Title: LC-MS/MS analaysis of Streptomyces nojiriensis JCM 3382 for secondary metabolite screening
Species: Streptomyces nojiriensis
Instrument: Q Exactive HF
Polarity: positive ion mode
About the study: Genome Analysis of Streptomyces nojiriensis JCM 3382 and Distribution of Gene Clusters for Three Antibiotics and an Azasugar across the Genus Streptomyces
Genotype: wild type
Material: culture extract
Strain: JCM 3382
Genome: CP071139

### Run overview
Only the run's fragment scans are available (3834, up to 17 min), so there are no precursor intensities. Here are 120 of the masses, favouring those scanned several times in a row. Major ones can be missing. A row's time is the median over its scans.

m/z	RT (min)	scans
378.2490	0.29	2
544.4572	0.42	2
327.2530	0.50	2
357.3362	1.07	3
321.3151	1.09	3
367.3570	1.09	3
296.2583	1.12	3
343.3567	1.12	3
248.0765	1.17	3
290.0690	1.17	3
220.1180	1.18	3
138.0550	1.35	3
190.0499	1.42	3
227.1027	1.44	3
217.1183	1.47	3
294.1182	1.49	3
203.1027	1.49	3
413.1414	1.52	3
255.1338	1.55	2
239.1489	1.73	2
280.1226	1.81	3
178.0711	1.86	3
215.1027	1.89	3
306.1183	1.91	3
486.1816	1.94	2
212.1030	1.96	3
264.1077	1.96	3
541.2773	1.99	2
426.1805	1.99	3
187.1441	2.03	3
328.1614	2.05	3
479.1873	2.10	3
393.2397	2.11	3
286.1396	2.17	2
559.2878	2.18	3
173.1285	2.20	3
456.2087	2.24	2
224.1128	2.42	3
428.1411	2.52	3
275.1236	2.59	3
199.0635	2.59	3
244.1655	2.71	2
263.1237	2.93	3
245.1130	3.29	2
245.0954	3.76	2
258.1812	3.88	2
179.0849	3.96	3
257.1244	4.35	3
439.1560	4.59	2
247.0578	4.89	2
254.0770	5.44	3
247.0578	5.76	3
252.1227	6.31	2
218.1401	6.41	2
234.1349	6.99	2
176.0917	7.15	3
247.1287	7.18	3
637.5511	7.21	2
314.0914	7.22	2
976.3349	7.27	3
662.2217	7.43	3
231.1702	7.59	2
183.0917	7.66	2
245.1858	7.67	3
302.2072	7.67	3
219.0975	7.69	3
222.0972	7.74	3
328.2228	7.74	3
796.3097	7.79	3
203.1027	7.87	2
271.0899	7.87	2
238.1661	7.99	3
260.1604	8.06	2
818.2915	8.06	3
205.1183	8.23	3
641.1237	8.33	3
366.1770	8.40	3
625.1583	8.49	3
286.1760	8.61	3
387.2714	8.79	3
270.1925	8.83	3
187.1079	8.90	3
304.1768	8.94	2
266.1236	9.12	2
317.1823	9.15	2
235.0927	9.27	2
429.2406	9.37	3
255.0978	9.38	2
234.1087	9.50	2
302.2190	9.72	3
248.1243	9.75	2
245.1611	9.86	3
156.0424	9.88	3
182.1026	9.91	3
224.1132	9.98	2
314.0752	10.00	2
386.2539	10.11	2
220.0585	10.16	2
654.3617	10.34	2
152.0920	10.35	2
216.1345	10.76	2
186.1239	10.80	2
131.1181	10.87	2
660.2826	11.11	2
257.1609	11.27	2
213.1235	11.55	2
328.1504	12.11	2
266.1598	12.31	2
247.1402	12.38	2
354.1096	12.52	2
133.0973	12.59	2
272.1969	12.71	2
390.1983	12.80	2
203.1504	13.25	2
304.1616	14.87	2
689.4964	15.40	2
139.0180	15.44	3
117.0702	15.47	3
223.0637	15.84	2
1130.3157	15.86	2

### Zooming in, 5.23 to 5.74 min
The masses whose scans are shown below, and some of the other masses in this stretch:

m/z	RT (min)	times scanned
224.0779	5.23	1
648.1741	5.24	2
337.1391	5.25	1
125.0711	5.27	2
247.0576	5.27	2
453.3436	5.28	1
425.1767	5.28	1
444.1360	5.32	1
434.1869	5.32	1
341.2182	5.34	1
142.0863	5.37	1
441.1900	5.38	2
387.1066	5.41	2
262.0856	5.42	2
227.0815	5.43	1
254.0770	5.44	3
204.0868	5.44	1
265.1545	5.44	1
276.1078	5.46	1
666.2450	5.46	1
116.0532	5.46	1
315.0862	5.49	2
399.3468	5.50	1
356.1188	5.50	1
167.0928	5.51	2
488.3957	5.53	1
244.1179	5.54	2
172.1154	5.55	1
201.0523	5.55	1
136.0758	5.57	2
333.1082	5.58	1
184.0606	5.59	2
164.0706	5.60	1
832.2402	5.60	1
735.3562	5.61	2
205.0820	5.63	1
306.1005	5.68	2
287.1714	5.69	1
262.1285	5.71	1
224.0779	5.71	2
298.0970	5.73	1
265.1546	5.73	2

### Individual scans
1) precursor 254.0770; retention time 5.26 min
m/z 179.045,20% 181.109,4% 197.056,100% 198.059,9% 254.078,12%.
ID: Fragment formulas: 197.056 C8H9N2O4+, 179.045 C8H7N2O3+. C10H12N3O5+; most likely C10H11N3O5 as [M+H]+. No structure assigned. Estimated probability 0.88. Class: Carboxylic acids and derivatives.
Structure candidates for C10H11N3O5 [M+H]+, most likely first: O=C(O)CNC(=O)c1c(O)nc2n(c1=O)CCC2 (in silico) (0.15) | O=C(O)CNC(=O)c1c(O)c2c([nH]c1=O)CNC2 (0.03) | other (0.82)

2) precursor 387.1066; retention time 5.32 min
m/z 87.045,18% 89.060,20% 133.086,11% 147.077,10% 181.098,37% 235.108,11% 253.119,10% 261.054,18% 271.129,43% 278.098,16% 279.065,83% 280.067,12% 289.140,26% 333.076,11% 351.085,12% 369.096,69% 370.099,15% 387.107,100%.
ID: Neutral losses: H2O to 369.096, 3 H2O to 333.076. Small ions: 147.077 C5H11N2O3+, 133.086 C6H13O3+, 89.060 C4H9O2+, 87.045 C4H7O2+. Formula candidates: C12H23N2O10S+, score 0.20; C14H20N4O7P+, score 0.09. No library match.

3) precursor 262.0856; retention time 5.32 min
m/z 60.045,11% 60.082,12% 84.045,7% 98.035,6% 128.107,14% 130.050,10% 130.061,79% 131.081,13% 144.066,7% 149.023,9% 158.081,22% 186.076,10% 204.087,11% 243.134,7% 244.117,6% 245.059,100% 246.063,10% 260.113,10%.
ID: Tentative composition C9H16N3O4S+. Estimated probability 0.76.

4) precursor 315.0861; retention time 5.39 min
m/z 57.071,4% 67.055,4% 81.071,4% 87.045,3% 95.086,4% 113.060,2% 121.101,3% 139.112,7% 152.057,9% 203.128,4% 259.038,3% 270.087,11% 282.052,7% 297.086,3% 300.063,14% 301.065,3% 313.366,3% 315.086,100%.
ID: Small ions: 113.060 C6H9O2+, 95.086 C7H11+, 87.045 C4H7O2+, 81.071 C6H9+. No confident formula. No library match.

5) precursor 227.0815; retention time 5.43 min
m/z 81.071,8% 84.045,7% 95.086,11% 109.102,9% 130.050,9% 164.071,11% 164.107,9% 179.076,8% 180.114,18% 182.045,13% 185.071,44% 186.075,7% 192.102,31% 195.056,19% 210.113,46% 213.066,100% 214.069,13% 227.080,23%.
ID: Assigned ions: 213.066 C12H9N2O2+, 195.056 C12H7N2O+, 185.071 C11H9N2O+, 84.045 C4H6NO+. C13H11N2O2+; most likely C13H10N2O2 as [M+H]+. No structure assigned. Estimated probability 0.98.
Structure candidates for C13H10N2O2 [M+H]+, most likely first: COC(=O)c1nccc2c1[nH]c1ccccc12 (0.16) | COC(=O)c1cc2c3ccccc3nc-2c[nH]1 (in silico) (0.09) | other (0.75)

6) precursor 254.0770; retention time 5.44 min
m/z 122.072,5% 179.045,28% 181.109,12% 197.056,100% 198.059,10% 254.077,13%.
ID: C10H12N3O5+; most likely C10H11N3O5 as [M+H]+. No structure assigned. Estimated probability 0.88. Class: Carboxylic acids and derivatives.
Structure candidates for C10H11N3O5 [M+H]+, most likely first: O=C(O)CNC(=O)c1c(O)nc2n(c1=O)CCC2 (in silico) (0.15) | O=C(O)CNC(=O)c1c(O)c2c([nH]c1=O)CNC2 (0.03) | other (0.82)

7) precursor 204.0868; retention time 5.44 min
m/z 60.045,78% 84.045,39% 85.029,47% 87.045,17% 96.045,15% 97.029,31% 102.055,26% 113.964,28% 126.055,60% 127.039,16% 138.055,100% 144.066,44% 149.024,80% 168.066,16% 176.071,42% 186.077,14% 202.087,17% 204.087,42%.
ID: Assigned ions: 138.055 C7H8NO2+, 126.055 C6H8NO2+, 60.045 C2H6NO+. Ion formula C8H14NO5+; adduct and structure open. Estimated probability 1.00. Class: Organooxygen compounds.

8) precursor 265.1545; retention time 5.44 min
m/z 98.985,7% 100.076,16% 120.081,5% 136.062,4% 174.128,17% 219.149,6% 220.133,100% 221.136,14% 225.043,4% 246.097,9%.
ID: C14H21N2O3+; most likely C14H20N2O3 as [M+H]+. No structure assigned. Estimated probability 0.94. Class: Carboxylic acids and derivatives.

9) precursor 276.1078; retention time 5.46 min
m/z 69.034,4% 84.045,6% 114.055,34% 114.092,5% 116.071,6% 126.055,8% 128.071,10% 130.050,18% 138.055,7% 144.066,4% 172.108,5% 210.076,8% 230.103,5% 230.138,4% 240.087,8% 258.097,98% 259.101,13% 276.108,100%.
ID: C11H18NO7+; most likely C11H17NO7 as [M+H]+. No structure assigned. Estimated probability 0.81.

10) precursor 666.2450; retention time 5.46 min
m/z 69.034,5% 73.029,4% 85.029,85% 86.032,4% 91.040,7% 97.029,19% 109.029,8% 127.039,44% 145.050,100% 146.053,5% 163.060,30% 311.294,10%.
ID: C24H44NO20+; most likely C24H40O20 as [M+NH4]+. No structure assigned. Estimated probability 0.96. Class: Organooxygen compounds.
Structure candidates for C24H40O20 [M+NH4]+, most likely first: Cyclotetraglucose, OCC1OC2OCC3OC(OC4C(O)C(CO)OC(OCC5OC(OC(C1O)C2O)C(O)C(O)C5O)C4O)C(O)C(O)C3O (0.07) | OC1C2COC3OC(COC4OC(COC5OC(COC(O2)C(O)C1O)C(O)C(O)C5O)C(O)C(O)C4O)C(O)C(O)C3O (0.05) | other (0.88)

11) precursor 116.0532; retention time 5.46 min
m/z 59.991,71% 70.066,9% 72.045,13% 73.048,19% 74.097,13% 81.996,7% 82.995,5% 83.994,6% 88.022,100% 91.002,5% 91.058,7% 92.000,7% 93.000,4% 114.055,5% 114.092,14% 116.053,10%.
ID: Neutral losses: C2H4 to 88.022, C4H8 to 59.991. C5H10NS+; most likely C5H9NS as [M+H]+. No structure assigned. Estimated probability 0.89.
Structure candidates for C5H9NS [M+H]+, most likely first: Butyl isothiocyanate, CCCCN=C=S (0.29) | butyl thiocyanate, CCCCSC#N (0.07) | 2-isothiocyanatobutane, CCC(C)N=C=S (0.05) | other (0.59)

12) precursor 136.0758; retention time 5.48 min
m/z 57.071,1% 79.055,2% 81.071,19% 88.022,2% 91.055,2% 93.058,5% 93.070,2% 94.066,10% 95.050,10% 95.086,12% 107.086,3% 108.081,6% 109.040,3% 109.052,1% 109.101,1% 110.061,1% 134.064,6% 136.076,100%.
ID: Fragments: 95.050 C6H7O+, 94.066 C6H8N+, 81.071 C6H9+. Ion formula C8H10NO+; adduct and structure open. Estimated probability 0.96.

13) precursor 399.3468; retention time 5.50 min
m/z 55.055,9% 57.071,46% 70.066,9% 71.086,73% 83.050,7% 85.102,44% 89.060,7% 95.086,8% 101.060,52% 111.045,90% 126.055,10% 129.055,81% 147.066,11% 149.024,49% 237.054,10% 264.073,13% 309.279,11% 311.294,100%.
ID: C24H47O4+; most likely C24H46O4 as [M+H]+. No structure assigned. Estimated probability 0.98. Class: Fatty Acyls.

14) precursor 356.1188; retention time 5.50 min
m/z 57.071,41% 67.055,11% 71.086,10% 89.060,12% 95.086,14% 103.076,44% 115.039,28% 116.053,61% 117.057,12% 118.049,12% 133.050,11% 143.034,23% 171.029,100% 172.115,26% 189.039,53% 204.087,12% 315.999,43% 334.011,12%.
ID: Assigned ions: 189.039 C7H9O6+, 171.029 C7H7O5+, 103.076 C5H11O2+, 57.071 C4H9+. C12H22NO11+; most likely C12H18O11 as [M+NH4]+. No structure assigned. Estimated probability 0.86.

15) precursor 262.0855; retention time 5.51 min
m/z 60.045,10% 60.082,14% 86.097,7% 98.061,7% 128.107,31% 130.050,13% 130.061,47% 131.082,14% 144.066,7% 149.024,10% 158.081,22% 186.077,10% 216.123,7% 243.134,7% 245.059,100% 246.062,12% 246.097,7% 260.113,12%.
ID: Tentative composition C9H16N3O4S+. Estimated probability 0.76.

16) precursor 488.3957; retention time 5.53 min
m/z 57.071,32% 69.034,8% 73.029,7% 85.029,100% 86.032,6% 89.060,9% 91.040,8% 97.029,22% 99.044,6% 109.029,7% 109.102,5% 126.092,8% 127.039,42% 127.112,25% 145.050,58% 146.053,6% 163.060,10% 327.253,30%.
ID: Small ions: 145.050 C6H9O4+, 127.112 C8H15O+, 127.039 C6H7O3+, 97.029 C5H5O2+, 85.029 C4H5O2+. No confident formula. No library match.

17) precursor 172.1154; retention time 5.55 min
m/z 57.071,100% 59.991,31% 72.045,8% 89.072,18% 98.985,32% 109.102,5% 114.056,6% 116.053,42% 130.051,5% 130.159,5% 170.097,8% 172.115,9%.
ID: Assigned product ions: 116.053 C5H10NS+, 57.071 C4H9+. C9H18NS+; most likely C9H17NS as [M+H]+. No structure assigned. Estimated probability 0.98.
Structure candidates for C9H17NS [M+H]+, most likely first: CC(C)CCCCCN=C=S (in silico) (0.15) | 1-isothiocyanato-2,4,4-trimethylpentane, CC(CN=C=S)CC(C)(C)C (0.09) | 2-isothiocyanato-2,4,4-trimethylpentane, CC(C)(C)CC(C)(C)N=C=S (0.07) | other (0.69)

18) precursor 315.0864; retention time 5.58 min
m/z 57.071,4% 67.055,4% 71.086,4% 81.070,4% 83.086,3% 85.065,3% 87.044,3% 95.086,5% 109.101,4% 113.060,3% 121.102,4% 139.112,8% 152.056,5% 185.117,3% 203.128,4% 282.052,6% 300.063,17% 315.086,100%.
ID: Level 4: C17H14O6 | [M+H]+.

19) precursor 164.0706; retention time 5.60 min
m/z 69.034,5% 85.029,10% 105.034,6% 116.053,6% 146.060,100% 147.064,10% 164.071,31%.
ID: Assigned product ions: 146.060 C9H8NO+, 105.034 C7H5O+, 85.029 C4H5O2+. C9H10NO2+; most likely C9H9NO2 as [M+H]+. No structure assigned. Estimated probability 0.92.

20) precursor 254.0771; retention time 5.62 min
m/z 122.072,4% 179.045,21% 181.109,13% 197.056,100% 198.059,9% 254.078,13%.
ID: C10H12N3O5+; most likely C10H11N3O5 as [M+H]+. No structure assigned. Estimated probability 0.88. Class: Carboxylic acids and derivatives.
Structure candidates for C10H11N3O5 [M+H]+, most likely first: O=C(O)CNC(=O)c1c(O)nc2n(c1=O)CCC2 (in silico) (0.15) | O=C(O)CNC(=O)c1c(O)c2c([nH]c1=O)CNC2 (0.03) | other (0.82)

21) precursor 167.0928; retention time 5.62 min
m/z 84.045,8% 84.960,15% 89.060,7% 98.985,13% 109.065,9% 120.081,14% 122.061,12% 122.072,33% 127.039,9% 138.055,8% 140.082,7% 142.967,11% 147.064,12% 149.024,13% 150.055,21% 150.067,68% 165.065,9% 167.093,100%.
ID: Neutral losses: NH3 to 150.067, HCN to 140.082, CH3NO to 122.072. C7H11N4O+; most likely C7H10N4O as [M+H]+. No structure assigned.

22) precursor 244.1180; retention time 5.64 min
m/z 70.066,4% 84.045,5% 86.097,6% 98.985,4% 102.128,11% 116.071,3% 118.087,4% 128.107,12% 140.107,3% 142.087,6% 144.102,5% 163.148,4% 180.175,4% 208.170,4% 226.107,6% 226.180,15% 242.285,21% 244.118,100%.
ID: Neutral losses: H2O to 226.107. Peaks explained: 226.107 C11H16NO4+, 144.102 C7H14NO2+, 142.087 C7H12NO2+, 128.107 C7H14NO+, 86.097 C5H12N+, 84.045 C4H6NO+. C11H18NO5+; most likely C11H17NO5 as [M+H]+. No structure assigned. Estimated probability 0.78.

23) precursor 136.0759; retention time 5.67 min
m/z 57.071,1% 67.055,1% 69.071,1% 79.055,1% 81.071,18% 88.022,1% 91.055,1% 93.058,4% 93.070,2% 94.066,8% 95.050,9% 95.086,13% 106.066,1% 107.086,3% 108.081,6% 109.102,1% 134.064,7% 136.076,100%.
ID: Assigned ions: 108.081 C7H10N+, 95.050 C6H7O+, 94.066 C6H8N+, 93.070 C7H9+, 81.071 C6H9+, 67.055 C5H7+. Ion formula C8H10NO+; adduct and structure open. Estimated probability 0.98.

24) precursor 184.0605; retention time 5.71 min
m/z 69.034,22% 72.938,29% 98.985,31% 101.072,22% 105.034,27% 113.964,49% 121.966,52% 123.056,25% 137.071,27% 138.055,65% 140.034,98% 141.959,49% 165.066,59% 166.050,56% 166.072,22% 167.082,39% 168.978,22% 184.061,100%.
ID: Neutral losses: H2O to 166.050, CH2O2 to 138.055. C8H10NO4+; most likely C8H9NO4 as [M+H]+. No structure assigned.

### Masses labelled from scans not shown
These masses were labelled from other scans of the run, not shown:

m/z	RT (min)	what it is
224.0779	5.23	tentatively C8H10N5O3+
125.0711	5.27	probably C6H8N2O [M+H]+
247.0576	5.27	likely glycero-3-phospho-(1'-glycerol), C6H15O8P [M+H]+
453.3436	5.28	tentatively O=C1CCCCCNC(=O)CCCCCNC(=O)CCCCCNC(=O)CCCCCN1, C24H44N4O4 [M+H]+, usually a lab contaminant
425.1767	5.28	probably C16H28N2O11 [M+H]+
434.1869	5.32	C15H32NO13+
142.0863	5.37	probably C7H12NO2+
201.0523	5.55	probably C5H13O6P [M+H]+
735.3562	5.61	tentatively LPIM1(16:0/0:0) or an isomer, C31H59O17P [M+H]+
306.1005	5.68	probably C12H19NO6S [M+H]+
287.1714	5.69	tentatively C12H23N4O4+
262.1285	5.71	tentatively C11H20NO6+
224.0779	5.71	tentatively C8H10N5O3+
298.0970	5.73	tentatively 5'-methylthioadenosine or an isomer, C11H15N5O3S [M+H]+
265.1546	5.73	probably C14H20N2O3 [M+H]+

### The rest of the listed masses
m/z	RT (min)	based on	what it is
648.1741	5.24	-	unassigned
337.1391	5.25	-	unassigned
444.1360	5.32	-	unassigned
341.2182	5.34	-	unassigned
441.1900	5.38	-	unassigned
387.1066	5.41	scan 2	unassigned
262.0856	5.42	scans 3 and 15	tentatively C9H16N3O4S+
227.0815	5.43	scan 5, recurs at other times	probably C13H10N2O2 [M+H]+ (perhaps background, or a peak's tail)
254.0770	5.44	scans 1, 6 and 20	probably C10H11N3O5 [M+H]+
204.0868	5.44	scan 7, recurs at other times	C8H14NO5+ (perhaps background, or a peak's tail)
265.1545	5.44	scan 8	probably C14H20N2O3 [M+H]+
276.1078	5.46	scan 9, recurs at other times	probably C11H17NO7 [M+H]+ (perhaps background, or a peak's tail)
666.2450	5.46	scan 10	probably C24H40O20 [M+NH4]+
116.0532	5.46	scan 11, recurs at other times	probably C5H9NS [M+H]+ (perhaps background, or a peak's tail)
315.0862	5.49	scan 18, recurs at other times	probably C17H14O6 [M+H]+ (perhaps background, or a peak's tail)
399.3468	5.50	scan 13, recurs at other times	probably C24H46O4 [M+H]+ (perhaps background, or a peak's tail)
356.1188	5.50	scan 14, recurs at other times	probably C12H18O11 [M+NH4]+ (perhaps background, or a peak's tail)
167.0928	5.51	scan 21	probably C7H10N4O [M+H]+
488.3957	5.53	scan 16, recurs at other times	unassigned (perhaps background, or a peak's tail)
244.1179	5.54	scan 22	probably C11H17NO5 [M+H]+
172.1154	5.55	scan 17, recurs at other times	probably C9H17NS [M+H]+ (perhaps background, or a peak's tail)
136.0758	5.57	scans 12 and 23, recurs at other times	C8H10NO+ (perhaps background, or a peak's tail)
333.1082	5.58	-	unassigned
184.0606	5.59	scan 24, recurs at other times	probably C8H9NO4 [M+H]+ (perhaps background, or a peak's tail)
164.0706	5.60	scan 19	probably C9H9NO2 [M+H]+
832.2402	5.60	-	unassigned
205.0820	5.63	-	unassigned